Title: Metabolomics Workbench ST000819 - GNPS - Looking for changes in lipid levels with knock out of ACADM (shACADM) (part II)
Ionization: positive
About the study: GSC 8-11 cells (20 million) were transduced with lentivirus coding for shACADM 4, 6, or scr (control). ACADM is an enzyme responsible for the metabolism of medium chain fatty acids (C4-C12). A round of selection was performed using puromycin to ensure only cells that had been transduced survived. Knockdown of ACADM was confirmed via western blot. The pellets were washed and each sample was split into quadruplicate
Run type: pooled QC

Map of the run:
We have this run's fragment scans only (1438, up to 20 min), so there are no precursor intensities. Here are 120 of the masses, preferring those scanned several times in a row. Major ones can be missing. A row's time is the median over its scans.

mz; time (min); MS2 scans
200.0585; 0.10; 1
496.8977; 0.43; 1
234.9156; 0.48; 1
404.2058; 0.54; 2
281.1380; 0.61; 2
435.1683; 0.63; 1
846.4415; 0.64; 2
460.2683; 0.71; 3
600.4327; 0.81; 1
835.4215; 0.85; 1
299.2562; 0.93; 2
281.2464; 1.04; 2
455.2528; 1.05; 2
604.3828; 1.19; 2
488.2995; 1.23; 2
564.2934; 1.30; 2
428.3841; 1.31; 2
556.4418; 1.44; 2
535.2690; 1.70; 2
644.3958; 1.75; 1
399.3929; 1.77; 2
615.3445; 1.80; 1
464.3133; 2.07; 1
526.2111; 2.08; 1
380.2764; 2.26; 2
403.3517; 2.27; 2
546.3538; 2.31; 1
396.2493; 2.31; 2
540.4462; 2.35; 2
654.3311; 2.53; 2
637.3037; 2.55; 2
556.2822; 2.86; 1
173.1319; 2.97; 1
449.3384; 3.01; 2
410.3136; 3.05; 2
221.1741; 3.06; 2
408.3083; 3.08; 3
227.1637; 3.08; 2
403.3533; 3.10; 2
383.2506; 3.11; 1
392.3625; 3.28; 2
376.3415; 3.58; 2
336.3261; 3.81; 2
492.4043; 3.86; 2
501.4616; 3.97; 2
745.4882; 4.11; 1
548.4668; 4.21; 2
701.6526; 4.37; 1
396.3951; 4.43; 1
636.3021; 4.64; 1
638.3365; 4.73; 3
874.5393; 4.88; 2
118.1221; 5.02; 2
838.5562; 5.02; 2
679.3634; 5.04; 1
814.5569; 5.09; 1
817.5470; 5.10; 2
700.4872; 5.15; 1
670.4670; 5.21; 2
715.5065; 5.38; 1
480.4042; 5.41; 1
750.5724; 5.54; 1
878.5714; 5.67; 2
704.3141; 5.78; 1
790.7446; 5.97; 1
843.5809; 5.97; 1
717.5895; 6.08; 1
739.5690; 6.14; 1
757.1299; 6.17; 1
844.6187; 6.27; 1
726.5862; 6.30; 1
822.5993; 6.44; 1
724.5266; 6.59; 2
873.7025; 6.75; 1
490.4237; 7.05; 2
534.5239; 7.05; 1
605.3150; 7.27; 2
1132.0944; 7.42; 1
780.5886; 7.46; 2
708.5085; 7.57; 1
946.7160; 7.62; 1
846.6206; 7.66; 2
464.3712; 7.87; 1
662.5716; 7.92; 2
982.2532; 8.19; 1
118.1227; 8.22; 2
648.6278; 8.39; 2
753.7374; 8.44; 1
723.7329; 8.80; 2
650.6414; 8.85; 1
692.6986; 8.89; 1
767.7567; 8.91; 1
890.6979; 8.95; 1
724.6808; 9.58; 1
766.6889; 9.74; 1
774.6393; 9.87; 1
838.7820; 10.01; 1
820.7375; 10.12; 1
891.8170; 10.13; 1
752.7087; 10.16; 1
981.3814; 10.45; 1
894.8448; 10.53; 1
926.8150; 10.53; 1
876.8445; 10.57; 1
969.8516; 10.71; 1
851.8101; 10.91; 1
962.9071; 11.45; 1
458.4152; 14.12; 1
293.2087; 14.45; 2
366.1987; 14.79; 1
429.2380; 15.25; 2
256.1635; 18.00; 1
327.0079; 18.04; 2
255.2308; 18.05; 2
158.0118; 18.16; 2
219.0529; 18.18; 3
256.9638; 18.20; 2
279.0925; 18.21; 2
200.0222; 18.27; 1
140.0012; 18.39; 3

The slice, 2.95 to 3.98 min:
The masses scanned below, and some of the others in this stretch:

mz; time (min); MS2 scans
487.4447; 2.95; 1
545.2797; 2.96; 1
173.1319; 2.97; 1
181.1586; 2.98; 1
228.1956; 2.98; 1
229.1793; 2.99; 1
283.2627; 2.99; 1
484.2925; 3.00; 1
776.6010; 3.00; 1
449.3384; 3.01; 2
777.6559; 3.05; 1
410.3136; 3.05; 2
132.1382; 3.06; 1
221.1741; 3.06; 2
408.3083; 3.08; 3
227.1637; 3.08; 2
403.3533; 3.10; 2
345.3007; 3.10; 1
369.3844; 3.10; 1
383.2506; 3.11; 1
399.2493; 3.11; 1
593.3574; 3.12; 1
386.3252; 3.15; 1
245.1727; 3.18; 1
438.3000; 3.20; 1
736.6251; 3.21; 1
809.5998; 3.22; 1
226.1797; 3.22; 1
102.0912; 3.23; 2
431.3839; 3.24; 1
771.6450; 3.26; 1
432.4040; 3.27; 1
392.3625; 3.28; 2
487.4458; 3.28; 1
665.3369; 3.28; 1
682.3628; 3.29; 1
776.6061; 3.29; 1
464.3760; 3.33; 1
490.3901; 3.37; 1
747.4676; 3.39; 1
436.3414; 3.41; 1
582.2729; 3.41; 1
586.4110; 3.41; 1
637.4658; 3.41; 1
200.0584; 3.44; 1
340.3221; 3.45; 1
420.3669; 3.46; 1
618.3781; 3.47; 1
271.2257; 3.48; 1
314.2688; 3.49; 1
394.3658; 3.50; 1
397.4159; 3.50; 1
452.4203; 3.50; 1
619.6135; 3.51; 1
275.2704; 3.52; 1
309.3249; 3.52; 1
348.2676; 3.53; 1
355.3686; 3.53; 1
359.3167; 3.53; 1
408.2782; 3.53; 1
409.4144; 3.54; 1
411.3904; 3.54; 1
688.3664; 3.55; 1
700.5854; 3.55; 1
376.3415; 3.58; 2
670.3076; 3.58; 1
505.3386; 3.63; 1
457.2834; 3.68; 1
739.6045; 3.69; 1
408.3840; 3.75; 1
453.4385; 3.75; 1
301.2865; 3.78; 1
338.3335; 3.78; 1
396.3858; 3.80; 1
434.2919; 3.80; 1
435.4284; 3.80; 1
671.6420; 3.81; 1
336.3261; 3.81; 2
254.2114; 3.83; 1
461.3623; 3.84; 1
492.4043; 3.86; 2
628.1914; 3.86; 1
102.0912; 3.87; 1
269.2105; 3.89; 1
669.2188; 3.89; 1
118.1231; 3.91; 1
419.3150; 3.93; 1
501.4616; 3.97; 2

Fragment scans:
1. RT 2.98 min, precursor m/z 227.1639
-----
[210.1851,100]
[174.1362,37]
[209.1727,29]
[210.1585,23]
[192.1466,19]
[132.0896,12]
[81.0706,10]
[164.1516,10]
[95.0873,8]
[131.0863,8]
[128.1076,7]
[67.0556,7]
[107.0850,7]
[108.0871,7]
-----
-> Composition C13H23O3+; not identified further. This ion alone may not settle the call. Much of the strong signal is not assigned to this ion.

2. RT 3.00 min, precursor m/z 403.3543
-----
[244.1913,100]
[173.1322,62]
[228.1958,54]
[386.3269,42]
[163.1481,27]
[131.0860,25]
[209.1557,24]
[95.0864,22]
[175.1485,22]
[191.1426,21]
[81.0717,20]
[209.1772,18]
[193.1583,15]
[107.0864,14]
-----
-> By mass alone: 173.1322 C13H17+, 163.1481 C12H19+, 131.0860 C10H11+, 107.0864 C8H11+, 95.0864 C7H11+. Ranked ion formulas (unconfirmed): C22H47N2O4+, score 0.52.

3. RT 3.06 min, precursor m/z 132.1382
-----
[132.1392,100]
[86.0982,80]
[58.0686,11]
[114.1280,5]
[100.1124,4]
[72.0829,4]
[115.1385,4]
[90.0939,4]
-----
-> Composition C7H18NO+; not identified further. A better scan would help confirm this.

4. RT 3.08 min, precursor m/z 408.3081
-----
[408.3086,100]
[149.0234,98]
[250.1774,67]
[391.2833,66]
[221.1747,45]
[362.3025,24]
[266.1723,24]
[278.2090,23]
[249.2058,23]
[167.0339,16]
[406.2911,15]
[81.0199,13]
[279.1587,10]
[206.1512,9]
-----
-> Neutral losses: NH3 to 391.2833, CH2O2 to 362.3025. Likely formula C24H38O4 ([M+NH4]+, ion C24H42NO4+). Likely class: Benzene and substituted derivatives.

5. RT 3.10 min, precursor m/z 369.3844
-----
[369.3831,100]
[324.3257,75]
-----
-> Likely formula C23H48N2O ([M+H]+, ion C23H49N2O+).

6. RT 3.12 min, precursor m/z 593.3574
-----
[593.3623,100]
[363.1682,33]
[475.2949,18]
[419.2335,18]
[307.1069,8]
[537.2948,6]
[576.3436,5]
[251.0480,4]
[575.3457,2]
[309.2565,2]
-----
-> Neutral losses: C4H8 to 537.2948. Ranked ion formulas (unconfirmed): C35H49N2O6+, score 0.34.

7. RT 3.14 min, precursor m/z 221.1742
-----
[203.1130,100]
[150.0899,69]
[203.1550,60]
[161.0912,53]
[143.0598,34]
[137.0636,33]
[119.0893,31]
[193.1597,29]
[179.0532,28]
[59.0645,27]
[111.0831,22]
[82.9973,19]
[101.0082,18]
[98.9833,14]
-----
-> Not annotated.

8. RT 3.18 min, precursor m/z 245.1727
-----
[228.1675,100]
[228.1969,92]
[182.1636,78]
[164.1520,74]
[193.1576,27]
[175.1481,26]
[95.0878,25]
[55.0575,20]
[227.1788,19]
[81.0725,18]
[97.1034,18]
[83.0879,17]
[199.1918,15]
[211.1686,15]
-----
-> Likely formula C13H24O4 ([M+H]+, ion C13H25O4+). Much of the strong signal is not assigned to this ion.

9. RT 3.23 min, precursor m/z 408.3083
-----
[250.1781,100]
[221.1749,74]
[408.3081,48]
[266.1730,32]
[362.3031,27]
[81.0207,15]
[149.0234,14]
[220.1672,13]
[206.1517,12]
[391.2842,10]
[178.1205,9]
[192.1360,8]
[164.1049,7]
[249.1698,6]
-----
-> Neutral losses: NH3 to 391.2842, CH2O2 to 362.3031. Ion formula probably C24H42NO4+. A better scan would help confirm this.

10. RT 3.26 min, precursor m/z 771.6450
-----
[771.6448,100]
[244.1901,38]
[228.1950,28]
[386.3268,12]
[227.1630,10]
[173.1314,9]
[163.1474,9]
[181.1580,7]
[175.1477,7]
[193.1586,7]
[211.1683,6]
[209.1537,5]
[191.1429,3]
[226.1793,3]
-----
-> By mass alone: 163.1474 C12H19+.

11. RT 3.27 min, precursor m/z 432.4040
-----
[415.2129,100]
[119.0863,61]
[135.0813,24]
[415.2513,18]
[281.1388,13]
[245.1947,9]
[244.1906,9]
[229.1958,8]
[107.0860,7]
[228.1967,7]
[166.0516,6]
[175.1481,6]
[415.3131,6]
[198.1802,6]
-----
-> By mass alone: 135.0813 C9H11O+, 119.0863 C9H11+, 107.0860 C8H11+.

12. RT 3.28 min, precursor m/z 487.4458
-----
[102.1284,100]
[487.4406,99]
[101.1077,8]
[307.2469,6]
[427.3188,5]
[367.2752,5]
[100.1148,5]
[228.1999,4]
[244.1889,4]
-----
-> By mass alone: 102.1284 C6H16N+, 101.1077 C5H13N2+. Ranked ion formulas (unconfirmed): C28H59N2O4+, score 0.32.

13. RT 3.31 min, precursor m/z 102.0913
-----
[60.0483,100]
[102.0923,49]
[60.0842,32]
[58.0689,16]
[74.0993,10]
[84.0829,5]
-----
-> Ion formula probably C5H12NO+.

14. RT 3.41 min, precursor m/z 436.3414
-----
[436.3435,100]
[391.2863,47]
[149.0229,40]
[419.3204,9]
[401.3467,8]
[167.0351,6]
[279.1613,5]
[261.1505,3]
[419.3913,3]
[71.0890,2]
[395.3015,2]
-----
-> Neutral losses: C2H7N to 391.2863. Ion formula probably C26H46NO4+. A better scan would help confirm this.
Ranked candidates for C26H42O4 [M+NH4]+: 2-octadecoxycarbonylbenzoic acid, CCCCCCCCCCCCCCCCCCOC(=O)c1ccccc1C(=O)O 0.13; Dinonyl phthalate, CCCCCCCCCOC(=O)c1ccccc1C(=O)OCCCCCCCCC 0.09; Octyl decyl phthalate, CCCCCCCCCCOC(=O)c1ccccc1C(=O)OCCCCCCCC 0.07; 1-O-heptyl 2-O-undecyl benzene-1,2-dicarboxylate, CCCCCCCCCCCOC(=O)c1ccccc1C(=O)OCCCCCCC 0.03; other 0.68

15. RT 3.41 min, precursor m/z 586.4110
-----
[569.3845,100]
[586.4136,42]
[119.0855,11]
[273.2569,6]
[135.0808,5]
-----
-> Neutral losses: NH3 to 569.3845. By mass alone: 119.0855 C9H11+. Ranked ion formulas (unconfirmed): C35H56NO6+, score 0.44.

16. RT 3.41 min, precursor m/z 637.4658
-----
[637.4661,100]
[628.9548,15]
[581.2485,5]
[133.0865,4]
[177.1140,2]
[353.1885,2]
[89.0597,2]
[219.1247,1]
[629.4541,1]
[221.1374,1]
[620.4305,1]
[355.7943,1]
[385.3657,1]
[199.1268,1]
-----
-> By mass alone: 133.0865 C6H13O3+, 89.0597 C4H9O2+.

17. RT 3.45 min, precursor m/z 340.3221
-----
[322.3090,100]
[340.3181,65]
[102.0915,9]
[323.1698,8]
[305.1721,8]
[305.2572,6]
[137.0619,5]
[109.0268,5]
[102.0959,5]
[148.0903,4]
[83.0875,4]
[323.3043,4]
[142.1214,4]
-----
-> Ranked ion formulas (unconfirmed): C21H42NO2+, score 0.64. The first would be C21H41NO2 as [M+H]+.

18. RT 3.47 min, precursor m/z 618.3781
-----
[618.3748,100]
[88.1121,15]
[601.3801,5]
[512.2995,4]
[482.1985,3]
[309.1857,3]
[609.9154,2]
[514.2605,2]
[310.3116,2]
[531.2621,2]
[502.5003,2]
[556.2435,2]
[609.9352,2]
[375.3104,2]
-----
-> By mass alone: 88.1121 C5H14N+.

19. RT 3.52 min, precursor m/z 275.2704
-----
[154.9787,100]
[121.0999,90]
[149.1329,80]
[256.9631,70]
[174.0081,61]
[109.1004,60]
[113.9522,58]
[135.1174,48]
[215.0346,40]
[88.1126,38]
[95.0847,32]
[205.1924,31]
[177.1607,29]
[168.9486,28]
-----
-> By mass alone: 88.1126 C5H14N+.

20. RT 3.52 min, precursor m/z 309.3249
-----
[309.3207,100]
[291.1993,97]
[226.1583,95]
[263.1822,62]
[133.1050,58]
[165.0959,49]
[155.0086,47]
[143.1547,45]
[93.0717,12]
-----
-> Ion formula probably C20H41N2+. This ion alone may not settle the call.

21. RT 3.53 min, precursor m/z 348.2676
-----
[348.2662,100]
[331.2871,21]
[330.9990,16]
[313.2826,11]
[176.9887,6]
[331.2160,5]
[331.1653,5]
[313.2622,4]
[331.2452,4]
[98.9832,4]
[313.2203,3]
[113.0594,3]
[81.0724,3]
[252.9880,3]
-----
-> Unassigned.

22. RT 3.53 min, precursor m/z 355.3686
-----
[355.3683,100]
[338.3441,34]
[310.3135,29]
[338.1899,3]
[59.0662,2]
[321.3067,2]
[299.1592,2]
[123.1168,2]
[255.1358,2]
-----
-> Neutral losses: NH3 to 338.3441. Ion formula probably C22H47N2O+. A better scan would help confirm this.

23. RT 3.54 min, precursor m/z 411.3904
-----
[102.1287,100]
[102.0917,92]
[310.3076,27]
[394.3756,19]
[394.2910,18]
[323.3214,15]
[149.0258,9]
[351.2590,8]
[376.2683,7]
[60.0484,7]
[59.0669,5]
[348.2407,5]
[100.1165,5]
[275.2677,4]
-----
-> By mass alone: 102.1287 C6H16N+, 102.0917 C5H12NO+.

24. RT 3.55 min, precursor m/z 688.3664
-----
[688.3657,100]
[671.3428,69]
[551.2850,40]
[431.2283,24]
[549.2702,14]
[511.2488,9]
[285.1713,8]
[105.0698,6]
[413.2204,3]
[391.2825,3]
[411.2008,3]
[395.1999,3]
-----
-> Neutral losses: NH3 to 671.3428. By mass alone: 105.0698 C8H9+.

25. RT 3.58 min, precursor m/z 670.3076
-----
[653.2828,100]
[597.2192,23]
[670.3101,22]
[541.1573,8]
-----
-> Neutral losses: NH3 to 653.2828. Ranked ion formulas (unconfirmed): C36H43F3N3O6+, score 0.11.

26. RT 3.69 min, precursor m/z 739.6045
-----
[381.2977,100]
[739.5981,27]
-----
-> Ion formula probably C42H84NaO8+.

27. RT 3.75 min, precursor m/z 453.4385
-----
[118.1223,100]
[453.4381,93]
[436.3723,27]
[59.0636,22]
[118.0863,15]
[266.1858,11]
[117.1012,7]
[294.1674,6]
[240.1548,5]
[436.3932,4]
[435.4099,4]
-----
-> By mass alone: 118.1223 C6H16NO+, 118.0863 C5H12NO2+. Ranked ion formulas (unconfirmed): C28H57N2O2+, score 0.11.

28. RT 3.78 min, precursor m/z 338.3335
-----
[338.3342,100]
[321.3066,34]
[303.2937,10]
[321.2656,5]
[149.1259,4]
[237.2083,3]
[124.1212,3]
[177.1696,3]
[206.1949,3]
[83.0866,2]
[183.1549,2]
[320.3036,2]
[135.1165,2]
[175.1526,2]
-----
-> Neutral losses: NH3 to 321.3066. By mass alone: 135.1165 C10H15+.

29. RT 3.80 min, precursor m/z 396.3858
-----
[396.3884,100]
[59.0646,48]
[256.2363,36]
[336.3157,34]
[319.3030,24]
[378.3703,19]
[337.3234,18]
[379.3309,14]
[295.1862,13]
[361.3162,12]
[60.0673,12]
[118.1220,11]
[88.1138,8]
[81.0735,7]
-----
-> By mass alone: 118.1220 C6H16NO+.

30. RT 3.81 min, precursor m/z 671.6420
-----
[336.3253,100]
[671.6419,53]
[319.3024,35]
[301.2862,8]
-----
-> Tentatively the lipid FA 22:2 amide (C22H41NO, [2M+H]+). This ion alone may not settle the call.

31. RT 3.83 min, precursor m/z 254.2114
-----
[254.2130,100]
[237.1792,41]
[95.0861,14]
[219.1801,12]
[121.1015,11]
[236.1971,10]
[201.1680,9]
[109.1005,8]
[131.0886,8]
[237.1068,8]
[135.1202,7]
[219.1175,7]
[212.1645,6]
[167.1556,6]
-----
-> Neutral losses: C3H6 to 212.1645. Composition C15H28NO2+; not identified further.

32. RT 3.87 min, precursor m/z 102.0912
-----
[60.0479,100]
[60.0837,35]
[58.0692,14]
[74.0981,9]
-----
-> Ion formula probably C5H12NO+. Much of the strong signal is not assigned to this ion.

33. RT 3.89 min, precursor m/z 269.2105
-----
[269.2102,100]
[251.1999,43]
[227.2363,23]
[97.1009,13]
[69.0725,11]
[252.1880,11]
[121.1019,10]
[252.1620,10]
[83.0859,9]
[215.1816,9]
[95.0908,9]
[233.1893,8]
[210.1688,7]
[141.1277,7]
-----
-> Neutral losses: H2O to 251.1999, 2 H2O to 233.1893. Composition C16H29O3+; not identified further.

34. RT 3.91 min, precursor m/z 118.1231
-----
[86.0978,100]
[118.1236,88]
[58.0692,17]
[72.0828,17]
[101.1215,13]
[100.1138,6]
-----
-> Neutral losses: CH4O to 86.0978. Ion formula probably C6H16NO+. This ion alone may not settle the call.

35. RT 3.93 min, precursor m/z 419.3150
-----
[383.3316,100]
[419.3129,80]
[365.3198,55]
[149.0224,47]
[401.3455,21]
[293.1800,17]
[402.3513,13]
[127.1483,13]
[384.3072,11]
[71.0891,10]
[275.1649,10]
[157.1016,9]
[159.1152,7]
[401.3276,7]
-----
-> By mass alone: 157.1016 C12H13+, 127.1483 C9H19+.

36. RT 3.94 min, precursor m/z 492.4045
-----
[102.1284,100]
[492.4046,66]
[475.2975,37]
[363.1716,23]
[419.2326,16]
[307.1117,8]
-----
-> Ion formula probably C30H54NO4+. This spectrum alone may not be enough to confirm it.

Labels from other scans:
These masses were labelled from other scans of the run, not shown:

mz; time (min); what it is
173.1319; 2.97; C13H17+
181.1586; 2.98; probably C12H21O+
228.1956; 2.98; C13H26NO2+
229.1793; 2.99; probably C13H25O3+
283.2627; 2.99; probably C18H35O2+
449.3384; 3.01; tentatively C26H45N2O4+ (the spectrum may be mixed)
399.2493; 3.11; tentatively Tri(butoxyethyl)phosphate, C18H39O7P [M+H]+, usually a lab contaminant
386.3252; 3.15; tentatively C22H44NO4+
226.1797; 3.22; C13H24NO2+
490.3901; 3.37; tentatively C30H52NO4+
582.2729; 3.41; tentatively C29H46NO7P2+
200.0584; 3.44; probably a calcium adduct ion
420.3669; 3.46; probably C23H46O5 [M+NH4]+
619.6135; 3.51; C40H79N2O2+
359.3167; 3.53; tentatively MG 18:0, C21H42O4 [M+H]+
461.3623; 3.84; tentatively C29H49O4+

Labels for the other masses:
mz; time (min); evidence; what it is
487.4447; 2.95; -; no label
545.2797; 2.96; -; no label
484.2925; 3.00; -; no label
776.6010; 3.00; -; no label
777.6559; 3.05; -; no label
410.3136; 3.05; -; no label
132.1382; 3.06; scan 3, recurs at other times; probably C7H18NO+ (perhaps background, or a peak's tail)
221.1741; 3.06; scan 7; no label
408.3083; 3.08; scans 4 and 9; probably C24H38O4 [M+NH4]+
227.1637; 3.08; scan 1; probably C13H23O3+ (the spectrum may be mixed)
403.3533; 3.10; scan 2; no label
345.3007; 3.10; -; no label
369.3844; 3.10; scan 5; probably C23H48N2O [M+H]+
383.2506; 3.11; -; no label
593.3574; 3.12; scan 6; no label
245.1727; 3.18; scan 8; probably C13H24O4 [M+H]+ (the spectrum may be mixed)
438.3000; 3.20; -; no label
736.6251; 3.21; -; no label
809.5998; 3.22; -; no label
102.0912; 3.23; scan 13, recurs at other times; tentatively C5H12NO+ (perhaps background, or a peak's tail)
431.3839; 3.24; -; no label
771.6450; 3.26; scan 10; no label
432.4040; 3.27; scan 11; no label
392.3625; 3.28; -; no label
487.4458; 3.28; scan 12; no label
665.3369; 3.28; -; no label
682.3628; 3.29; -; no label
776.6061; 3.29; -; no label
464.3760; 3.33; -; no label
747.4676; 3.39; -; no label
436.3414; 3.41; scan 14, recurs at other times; tentatively C26H46NO4+ (perhaps background, or a peak's tail)
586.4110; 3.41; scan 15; no label
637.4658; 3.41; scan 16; no label
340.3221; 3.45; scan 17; no label
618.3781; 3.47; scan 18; no label
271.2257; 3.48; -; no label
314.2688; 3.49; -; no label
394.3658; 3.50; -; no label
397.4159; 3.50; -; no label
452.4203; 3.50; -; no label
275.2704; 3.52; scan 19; no label
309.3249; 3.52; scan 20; tentatively C20H41N2+
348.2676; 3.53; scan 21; no label
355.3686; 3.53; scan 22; tentatively C22H47N2O+
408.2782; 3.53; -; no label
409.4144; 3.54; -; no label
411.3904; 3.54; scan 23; no label
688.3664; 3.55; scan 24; no label
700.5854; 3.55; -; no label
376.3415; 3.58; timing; probably [M+NH4]+ of the molecule that gives 359.3167 (tentatively MG 18:0)
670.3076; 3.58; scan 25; no label
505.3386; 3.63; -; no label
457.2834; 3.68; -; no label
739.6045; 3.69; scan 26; tentatively C42H84NaO8+
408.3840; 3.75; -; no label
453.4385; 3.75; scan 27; no label
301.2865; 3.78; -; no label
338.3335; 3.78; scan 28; no label
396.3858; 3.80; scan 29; no label
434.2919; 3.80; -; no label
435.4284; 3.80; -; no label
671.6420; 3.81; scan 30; tentatively FA 22:2 amide, C22H41NO [2M+H]+, usually a lab contaminant
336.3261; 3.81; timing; probably [M+H]+ of the molecule that gives 671.6420 (tentatively FA 22:2 amide), usually a lab contaminant
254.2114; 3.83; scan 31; probably C15H28NO2+
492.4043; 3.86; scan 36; tentatively C30H54NO4+
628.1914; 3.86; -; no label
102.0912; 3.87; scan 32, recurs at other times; tentatively C5H12NO+ (the spectrum may be mixed) (perhaps background, or a peak's tail)
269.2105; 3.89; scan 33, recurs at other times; probably C16H29O3+ (perhaps background, or a peak's tail)
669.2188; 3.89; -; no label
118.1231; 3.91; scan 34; tentatively C6H16NO+
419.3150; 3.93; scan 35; no label
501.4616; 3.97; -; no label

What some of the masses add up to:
- At 3.53 min, 2 masses probably come from one molecule, tentatively MG 18:0 (C21H42O4): 359.3167 [M+H]+ and 376.3415 [M+NH4]+.
- At 3.81 min, 2 masses probably come from one molecule, tentatively FA 22:2 amide (C22H41NO), usually a lab contaminant: 671.6420 [2M+H]+ and 336.3261 [M+H]+.